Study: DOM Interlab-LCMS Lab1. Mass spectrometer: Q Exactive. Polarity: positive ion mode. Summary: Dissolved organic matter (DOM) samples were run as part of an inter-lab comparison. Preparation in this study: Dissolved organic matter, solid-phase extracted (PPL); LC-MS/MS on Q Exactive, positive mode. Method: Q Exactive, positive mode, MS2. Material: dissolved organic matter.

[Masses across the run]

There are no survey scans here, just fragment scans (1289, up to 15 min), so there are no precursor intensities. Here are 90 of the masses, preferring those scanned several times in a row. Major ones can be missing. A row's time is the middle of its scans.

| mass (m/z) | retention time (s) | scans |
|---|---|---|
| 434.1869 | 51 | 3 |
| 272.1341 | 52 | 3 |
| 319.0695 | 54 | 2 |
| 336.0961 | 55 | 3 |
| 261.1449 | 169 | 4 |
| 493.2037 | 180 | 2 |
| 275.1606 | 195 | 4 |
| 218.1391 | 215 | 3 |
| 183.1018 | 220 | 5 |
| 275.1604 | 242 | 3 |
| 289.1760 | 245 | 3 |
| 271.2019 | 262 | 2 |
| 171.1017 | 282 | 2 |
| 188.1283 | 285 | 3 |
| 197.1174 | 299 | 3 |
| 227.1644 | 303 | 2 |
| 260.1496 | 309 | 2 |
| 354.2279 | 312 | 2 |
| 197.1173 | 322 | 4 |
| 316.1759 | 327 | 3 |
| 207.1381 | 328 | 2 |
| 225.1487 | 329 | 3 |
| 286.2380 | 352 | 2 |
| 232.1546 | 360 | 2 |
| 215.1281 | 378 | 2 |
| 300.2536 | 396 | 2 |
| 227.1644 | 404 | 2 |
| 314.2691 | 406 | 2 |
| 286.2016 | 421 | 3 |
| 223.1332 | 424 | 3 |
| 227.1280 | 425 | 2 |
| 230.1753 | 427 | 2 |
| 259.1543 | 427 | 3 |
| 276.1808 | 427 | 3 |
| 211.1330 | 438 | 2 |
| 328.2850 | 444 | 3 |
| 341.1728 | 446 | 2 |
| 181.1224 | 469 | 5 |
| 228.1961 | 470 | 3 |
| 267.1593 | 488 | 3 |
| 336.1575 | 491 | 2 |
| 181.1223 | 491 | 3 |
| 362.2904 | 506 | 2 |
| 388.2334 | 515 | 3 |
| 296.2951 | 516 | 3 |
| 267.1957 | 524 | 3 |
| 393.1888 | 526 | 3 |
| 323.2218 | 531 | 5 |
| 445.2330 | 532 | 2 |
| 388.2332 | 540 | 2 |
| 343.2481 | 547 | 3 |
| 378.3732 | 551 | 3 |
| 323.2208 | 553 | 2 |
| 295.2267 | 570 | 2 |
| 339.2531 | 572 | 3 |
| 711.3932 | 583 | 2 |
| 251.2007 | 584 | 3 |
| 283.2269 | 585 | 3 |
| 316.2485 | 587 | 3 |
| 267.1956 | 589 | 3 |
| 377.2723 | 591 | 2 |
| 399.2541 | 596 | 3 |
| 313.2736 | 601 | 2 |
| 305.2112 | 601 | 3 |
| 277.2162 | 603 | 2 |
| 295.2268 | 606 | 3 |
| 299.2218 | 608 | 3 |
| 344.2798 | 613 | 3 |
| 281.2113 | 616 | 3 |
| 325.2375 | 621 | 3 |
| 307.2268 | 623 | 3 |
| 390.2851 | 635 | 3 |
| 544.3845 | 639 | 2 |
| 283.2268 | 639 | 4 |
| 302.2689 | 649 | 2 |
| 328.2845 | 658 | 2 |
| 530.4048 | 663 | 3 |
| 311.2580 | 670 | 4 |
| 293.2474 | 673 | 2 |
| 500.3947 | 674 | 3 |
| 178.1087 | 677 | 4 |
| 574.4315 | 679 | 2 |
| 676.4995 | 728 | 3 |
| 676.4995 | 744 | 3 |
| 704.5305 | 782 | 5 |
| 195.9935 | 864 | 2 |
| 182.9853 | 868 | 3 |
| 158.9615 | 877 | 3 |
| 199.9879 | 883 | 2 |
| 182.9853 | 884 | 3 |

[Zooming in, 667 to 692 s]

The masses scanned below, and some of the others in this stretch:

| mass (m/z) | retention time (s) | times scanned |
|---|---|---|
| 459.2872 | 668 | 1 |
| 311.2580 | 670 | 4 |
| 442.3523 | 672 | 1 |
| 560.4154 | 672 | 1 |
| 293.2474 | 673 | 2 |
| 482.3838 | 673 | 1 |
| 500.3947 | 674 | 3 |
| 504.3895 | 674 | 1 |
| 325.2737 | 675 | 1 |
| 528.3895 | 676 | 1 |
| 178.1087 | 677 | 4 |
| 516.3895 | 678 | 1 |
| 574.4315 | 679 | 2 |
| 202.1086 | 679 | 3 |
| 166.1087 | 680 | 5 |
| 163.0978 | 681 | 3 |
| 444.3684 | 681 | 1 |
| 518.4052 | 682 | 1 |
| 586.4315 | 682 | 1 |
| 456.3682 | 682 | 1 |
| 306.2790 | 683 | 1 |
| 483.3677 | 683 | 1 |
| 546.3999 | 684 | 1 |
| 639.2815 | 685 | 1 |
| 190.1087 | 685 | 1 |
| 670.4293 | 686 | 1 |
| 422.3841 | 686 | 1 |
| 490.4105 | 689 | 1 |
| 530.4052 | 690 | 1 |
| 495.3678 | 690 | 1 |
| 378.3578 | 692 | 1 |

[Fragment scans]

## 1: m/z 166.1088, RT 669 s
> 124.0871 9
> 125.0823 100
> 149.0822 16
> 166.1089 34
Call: Composition C7H12N5+; not identified further.
Annotated peaks:
- 166.1089 = precursor
- 149.0822 = C7H9N4+ loss of NH3
- 125.0823 = C5H9N4+ loss of C2H3N
- 124.0871 = C6H10N3+ loss of CH2N2

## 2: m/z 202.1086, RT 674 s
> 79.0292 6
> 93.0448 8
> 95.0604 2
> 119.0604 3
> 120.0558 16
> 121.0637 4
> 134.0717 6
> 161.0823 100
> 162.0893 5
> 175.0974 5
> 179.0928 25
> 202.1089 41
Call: Composition C10H12N5+; not identified further.
Annotated peaks:
- 202.1089 = precursor
- 175.0974 = C9H11N4+ loss of HCN
- 161.0823 = C8H9N4+ loss of C2H3N
- 134.0717 = C7H8N3+ loss of C3H4N2
- 120.0558 = C6H6N3+ loss of C4H6N2
- 93.0448 = C5H5N2+
- 79.0292 = C4H3N2+

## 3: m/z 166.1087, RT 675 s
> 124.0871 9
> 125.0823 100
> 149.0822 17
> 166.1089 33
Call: Composition C7H12N5+; not identified further.
Annotated peaks:
- 166.1089 = precursor
- 149.0822 = C7H9N4+ loss of NH3
- 125.0823 = C5H9N4+ loss of C2H3N
- 124.0871 = C6H10N3+ loss of CH2N2

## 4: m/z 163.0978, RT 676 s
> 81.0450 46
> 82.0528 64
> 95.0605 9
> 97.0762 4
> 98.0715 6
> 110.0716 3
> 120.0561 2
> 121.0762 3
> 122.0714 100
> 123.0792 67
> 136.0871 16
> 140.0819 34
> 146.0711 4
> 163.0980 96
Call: Composition C8H11N4+; not identified further.
Annotated peaks:
- 163.0980 = precursor
- 136.0871 = C7H10N3+ loss of HCN
- 123.0792 = C6H9N3+•
- 122.0714 = C6H8N3+ loss of C2H3N
- 98.0715 = C4H8N3+ loss of C4H3N
- 97.0762 = C5H9N2+ loss of C3H2N2
- 95.0605 = C5H7N2+ loss of C3H4N2
- 81.0450 = C4H5N2+ loss of C4H6N2

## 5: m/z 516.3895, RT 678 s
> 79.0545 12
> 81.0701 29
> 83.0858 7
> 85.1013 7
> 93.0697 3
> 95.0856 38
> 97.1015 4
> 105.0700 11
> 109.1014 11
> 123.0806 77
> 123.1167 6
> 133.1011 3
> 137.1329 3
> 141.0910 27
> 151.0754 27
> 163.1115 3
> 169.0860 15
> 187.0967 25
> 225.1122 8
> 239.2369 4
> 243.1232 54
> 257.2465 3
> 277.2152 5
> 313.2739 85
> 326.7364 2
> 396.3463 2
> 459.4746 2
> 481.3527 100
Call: Best ion formula, uncertain: C28H54NO7+.
Annotated peaks:
- 481.3527 = C28H49O6+ loss of H2O + NH3
- 313.2739 = C19H37O3+
- 243.1232 = C12H19O5+
- 239.2369 = C16H31O+
- 225.1122 = C12H17O4+
- 187.0967 = C9H15O4+
- 169.0860 = C9H13O3+
- 151.0754 = C9H11O2+
- 141.0910 = C8H13O2+
- 123.1167 = C9H15+
- 123.0806 = C8H11O+
- 109.1014 = C8H13+
- 105.0700 = C8H9+
- 97.1015 = C7H13+
- 95.0856 = C7H11+
- 85.1013 = C6H13+
- 83.0858 = C6H11+
- 81.0701 = C6H9+
- 79.0545 = C6H7+

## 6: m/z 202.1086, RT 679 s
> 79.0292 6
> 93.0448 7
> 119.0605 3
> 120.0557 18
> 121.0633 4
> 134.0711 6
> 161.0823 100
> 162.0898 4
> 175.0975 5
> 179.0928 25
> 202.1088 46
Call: Composition C10H12N5+; not identified further.
Annotated peaks:
- 202.1088 = precursor
- 175.0975 = C9H11N4+ loss of HCN
- 161.0823 = C8H9N4+ loss of C2H3N
- 134.0711 = C7H8N3+ loss of C3H4N2
- 120.0557 = C6H6N3+ loss of C4H6N2
- 93.0448 = C5H5N2+
- 79.0292 = C4H3N2+

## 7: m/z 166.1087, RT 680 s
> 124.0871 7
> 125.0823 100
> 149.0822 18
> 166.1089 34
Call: Composition C7H12N5+; not identified further.
Annotated peaks:
- 166.1089 = precursor
- 149.0822 = C7H9N4+ loss of NH3
- 125.0823 = C5H9N4+ loss of C2H3N
- 124.0871 = C6H10N3+ loss of CH2N2

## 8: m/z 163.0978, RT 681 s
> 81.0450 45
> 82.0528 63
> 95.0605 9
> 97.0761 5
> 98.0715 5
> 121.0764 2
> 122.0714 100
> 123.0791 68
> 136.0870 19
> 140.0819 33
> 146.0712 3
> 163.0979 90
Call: Composition C8H11N4+; not identified further.
Annotated peaks:
- 163.0979 = precursor
- 136.0870 = C7H10N3+ loss of HCN
- 123.0791 = C6H9N3+•
- 122.0714 = C6H8N3+ loss of C2H3N
- 98.0715 = C4H8N3+ loss of C4H3N
- 97.0761 = C5H9N2+ loss of C3H2N2
- 95.0605 = C5H7N2+ loss of C3H4N2
- 81.0450 = C4H5N2+ loss of C4H6N2

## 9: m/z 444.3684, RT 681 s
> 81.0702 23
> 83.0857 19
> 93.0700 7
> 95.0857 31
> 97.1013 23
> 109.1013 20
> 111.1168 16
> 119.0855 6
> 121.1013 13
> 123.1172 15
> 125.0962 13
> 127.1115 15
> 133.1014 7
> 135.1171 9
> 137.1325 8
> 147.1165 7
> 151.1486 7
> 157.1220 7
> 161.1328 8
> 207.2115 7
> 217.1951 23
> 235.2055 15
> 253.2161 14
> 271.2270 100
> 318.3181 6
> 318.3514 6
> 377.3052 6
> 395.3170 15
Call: C25H50NO5+; most likely C25H46O5 as [M+NH4]+. No structure assigned.
Annotated peaks:
- 395.3170 = C24H43O4+
- 377.3052 = C24H41O3+
- 271.2270 = C16H31O3+
- 253.2161 = C16H29O2+
- 235.2055 = C16H27O+
- 217.1951 = C16H25+
- 207.2115 = C15H27+
- 161.1328 = C12H17+
- 157.1220 = C9H17O2+
- 151.1486 = C11H19+
- 147.1165 = C11H15+
- 137.1325 = C10H17+
- 135.1171 = C10H15+
- 133.1014 = C10H13+
- 127.1115 = C8H15O+
- 125.0962 = C8H13O+
- 123.1172 = C9H15+
- 119.0855 = C9H11+
- 111.1168 = C8H15+
- 109.1013 = C8H13+
- 97.1013 = C7H13+
- 95.0857 = C7H11+
- 93.0700 = C7H9+
- 83.0857 = C6H11+
- 81.0702 = C6H9+

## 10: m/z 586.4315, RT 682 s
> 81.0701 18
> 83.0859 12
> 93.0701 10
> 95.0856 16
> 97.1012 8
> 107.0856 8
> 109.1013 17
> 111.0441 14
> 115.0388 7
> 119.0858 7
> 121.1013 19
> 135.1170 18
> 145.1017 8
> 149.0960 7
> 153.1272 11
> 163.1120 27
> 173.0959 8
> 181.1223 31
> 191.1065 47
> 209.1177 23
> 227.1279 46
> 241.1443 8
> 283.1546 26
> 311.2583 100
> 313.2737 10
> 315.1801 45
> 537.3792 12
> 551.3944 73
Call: C32H60NO8+; most likely C32H56O8 as [M+NH4]+. No structure assigned.
Annotated peaks:
- 551.3944 = C32H55O7+ loss of H2O + NH3
- 537.3792 = C31H53O7+
- 315.1801 = C16H27O6+
- 313.2737 = C19H37O3+
- 311.2583 = C19H35O3+
- 283.1546 = C15H23O5+
- 241.1443 = C13H21O4+
- 227.1279 = C12H19O4+
- 209.1177 = C12H17O3+
- 191.1065 = C12H15O2+
- 181.1223 = C11H17O2+
- 173.0959 = C12H13O+
- 163.1120 = C11H15O+
- 153.1272 = C10H17O+
- 149.0960 = C10H13O+
- 145.1017 = C11H13+
- 135.1170 = C10H15+
- 119.0858 = C9H11+
- 115.0388 = C5H7O3+
- 111.0441 = C6H7O2+
- 109.1013 = C8H13+
- 107.0856 = C8H11+
- 97.1012 = C7H13+
- 95.0856 = C7H11+
- 93.0701 = C7H9+
- 83.0859 = C6H11+
- 81.0701 = C6H9+

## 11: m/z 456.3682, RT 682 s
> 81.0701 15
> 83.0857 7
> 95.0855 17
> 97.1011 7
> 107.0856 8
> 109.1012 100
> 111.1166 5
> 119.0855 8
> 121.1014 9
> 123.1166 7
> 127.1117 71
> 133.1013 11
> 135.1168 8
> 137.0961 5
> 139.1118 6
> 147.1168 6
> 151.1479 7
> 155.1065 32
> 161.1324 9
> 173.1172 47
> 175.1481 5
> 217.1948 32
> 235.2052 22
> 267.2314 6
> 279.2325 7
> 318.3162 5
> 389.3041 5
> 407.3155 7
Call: Composition C26H50NO5+; not identified further.
Annotated peaks:
- 407.3155 = C25H43O4+
- 389.3041 = C25H41O3+
- 318.3162 = C22H40N+
- 279.2325 = C18H31O2+
- 267.2314 = C17H31O2+
- 235.2052 = C16H27O+
- 217.1948 = C16H25+
- 175.1481 = C13H19+
- 173.1172 = C9H17O3+
- 161.1324 = C12H17+
- 155.1065 = C9H15O2+
- 151.1479 = C11H19+
- 147.1168 = C11H15+
- 139.1118 = C9H15O+
- 137.0961 = C9H13O+
- 135.1168 = C10H15+
- 133.1013 = C10H13+
- 127.1117 = C8H15O+
- 123.1166 = C9H15+
- 119.0855 = C9H11+
- 111.1166 = C8H15+
- 109.1012 = C8H13+
- 107.0856 = C8H11+
- 97.1011 = C7H13+
- 95.0855 = C7H11+
- 83.0857 = C6H11+
- 81.0701 = C6H9+

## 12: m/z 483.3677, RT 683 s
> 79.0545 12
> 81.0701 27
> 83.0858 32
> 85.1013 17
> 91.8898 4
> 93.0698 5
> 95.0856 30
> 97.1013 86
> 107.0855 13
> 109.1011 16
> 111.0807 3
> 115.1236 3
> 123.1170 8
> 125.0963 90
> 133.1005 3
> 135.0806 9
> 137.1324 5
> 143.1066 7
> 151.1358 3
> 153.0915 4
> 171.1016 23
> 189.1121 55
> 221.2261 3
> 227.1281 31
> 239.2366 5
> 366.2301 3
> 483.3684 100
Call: Best ion formula, uncertain: C28H51O6+. This ion alone may not settle the call.
Annotated peaks:
- 483.3684 = precursor
- 239.2366 = C16H31O+
- 227.1281 = C12H19O4+
- 189.1121 = C9H17O4+
- 171.1016 = C9H15O3+
- 153.0915 = C9H13O2+
- 143.1066 = C8H15O2+
- 137.1324 = C10H17+
- 135.0806 = C9H11O+
- 125.0963 = C8H13O+
- 123.1170 = C9H15+
- 109.1011 = C8H13+
- 107.0855 = C8H11+
- 97.1013 = C7H13+
- 95.0856 = C7H11+
- 93.0698 = C7H9+
- 85.1013 = C6H13+
- 83.0858 = C6H11+
- 81.0701 = C6H9+
- 79.0545 = C6H7+

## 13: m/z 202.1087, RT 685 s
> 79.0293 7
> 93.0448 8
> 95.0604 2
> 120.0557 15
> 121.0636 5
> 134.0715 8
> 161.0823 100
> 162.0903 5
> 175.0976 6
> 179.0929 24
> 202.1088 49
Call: Composition C10H12N5+; not identified further.
Annotated peaks:
- 202.1088 = precursor
- 175.0976 = C9H11N4+ loss of HCN
- 161.0823 = C8H9N4+ loss of C2H3N
- 134.0715 = C7H8N3+ loss of C3H4N2
- 120.0557 = C6H6N3+ loss of C4H6N2
- 93.0448 = C5H5N2+
- 79.0293 = C4H3N2+

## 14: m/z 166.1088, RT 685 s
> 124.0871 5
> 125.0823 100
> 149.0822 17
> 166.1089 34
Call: Composition C7H12N5+; not identified further.
Annotated peaks:
- 166.1089 = precursor
- 149.0822 = C7H9N4+ loss of NH3
- 125.0823 = C5H9N4+ loss of C2H3N
- 124.0871 = C6H10N3+ loss of CH2N2

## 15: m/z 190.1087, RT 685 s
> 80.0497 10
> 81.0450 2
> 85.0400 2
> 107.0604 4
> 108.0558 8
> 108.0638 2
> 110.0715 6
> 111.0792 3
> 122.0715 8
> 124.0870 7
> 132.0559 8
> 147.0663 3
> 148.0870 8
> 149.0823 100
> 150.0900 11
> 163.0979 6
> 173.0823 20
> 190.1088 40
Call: Composition C9H12N5+; not identified further.
Annotated peaks:
- 190.1088 = precursor
- 173.0823 = C9H9N4+ loss of NH3
- 163.0979 = C8H11N4+ loss of HCN
- 150.0900 = C7H10N4+•
- 149.0823 = C7H9N4+ loss of C2H3N
- 148.0870 = C8H10N3+ loss of CH2N2
- 132.0559 = C7H6N3+ loss of C2H6N2
- 124.0870 = C6H10N3+ loss of C3H2N2
- 122.0715 = C6H8N3+ loss of C3H4N2
- 110.0715 = C5H8N3+ loss of C4H4N2
- 108.0558 = C5H6N3+ loss of C4H6N2
- 107.0604 = C6H7N2+ loss of C3H5N3
- 80.0497 = C5H6N+

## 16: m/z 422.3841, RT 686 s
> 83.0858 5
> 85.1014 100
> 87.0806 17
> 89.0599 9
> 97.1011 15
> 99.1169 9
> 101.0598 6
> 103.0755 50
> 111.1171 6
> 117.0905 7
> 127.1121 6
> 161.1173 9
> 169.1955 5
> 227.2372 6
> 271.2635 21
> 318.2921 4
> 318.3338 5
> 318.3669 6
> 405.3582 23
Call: C23H52NO5+; most likely C23H48O5 as [M+NH4]+. No structure assigned. Likely class: Organooxygen compounds.
Ranked candidates for C23H48O5 [M+NH4]+:
- 0.17 CCCCCCCCCCCCOCCOCC(C)OCC(C)OCC(C)O (in silico)
- 0.83 other
Annotated peaks:
- 405.3582 = C23H49O5+ loss of NH3
- 227.2372 = C15H31O+
- 169.1955 = C12H25+
- 161.1173 = C8H17O3+
- 127.1121 = C8H15O+
- 117.0905 = C6H13O2+
- 111.1171 = C8H15+
- 103.0755 = C5H11O2+
- 101.0598 = C5H9O2+
- 99.1169 = C7H15+
- 97.1011 = C7H13+
- 87.0806 = C5H11O+
- 85.1014 = C6H13+
- 83.0858 = C6H11+

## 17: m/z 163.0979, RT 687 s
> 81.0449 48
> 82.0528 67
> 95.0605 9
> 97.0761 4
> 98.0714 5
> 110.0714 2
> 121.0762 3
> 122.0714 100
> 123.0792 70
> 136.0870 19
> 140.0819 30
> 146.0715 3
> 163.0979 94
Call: Composition C8H11N4+; not identified further.
Annotated peaks:
- 163.0979 = precursor
- 136.0870 = C7H10N3+ loss of HCN
- 123.0792 = C6H9N3+•
- 122.0714 = C6H8N3+ loss of C2H3N
- 98.0714 = C4H8N3+ loss of C4H3N
- 95.0605 = C5H7N2+ loss of C3H4N2
- 81.0449 = C4H5N2+ loss of C4H6N2

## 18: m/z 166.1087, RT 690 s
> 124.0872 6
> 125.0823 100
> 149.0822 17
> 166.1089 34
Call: Composition C7H12N5+; not identified further.
Annotated peaks:
- 166.1089 = precursor
- 149.0822 = C7H9N4+ loss of NH3
- 125.0823 = C5H9N4+ loss of C2H3N
- 124.0872 = C6H10N3+ loss of CH2N2

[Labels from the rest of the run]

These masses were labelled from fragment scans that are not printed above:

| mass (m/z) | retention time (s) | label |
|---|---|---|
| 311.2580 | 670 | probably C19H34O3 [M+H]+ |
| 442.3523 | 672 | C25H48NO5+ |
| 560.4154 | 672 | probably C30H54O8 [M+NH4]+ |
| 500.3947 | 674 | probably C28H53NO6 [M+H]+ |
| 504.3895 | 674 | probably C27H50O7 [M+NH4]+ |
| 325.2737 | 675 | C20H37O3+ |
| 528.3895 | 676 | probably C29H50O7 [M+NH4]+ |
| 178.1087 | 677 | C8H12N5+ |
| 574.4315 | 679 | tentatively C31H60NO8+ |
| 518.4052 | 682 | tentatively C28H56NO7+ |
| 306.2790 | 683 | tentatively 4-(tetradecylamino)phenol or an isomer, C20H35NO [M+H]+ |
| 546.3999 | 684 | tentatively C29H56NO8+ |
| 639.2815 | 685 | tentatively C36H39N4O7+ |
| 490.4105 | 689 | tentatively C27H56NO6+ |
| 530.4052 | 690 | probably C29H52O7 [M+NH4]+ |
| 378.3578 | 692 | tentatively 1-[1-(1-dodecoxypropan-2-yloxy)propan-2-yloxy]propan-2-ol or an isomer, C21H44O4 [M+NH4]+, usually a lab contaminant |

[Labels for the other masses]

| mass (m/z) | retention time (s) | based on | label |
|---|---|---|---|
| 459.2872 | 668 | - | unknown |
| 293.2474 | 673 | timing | probably [M+H-H2O]+ of the molecule that gives 311.2580 (C19H34O3) |
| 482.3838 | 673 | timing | probably [M+H-H2O]+ of the molecule that gives 500.3947 (C28H53NO6) |
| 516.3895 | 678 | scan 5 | tentatively C28H54NO7+ |
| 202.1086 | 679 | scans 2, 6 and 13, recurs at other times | C10H12N5+ (perhaps background, or a peak's tail) |
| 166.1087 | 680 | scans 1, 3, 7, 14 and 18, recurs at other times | C7H12N5+ (perhaps background, or a peak's tail) |
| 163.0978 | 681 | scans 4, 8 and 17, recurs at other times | C8H11N4+ (perhaps background, or a peak's tail) |
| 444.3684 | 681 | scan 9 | probably C25H46O5 [M+NH4]+ |
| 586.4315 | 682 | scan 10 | probably C32H56O8 [M+NH4]+ |
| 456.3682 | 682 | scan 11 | C26H50NO5+ |
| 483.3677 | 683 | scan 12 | tentatively C28H51O6+ |
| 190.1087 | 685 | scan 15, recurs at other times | C9H12N5+ (perhaps background, or a peak's tail) |
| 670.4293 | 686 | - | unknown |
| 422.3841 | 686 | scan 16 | probably C23H48O5 [M+NH4]+ |
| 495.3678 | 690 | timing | probably [M+H-H2O]+ of the molecule that gives 530.4052 (C29H52O7) |

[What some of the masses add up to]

- At 670 s, 2 masses probably come from one molecule, C19H34O3: 311.2580 [M+H]+ and 293.2474 [M+H-H2O]+.
- At 674 s, 2 masses probably come from one molecule, C28H53NO6: 500.3947 [M+H]+ and 482.3838 [M+H-H2O]+.
- At 690 s, 2 masses probably come from one molecule, C29H52O7: 530.4052 [M+NH4]+ and 495.3678 [M+H-H2O]+.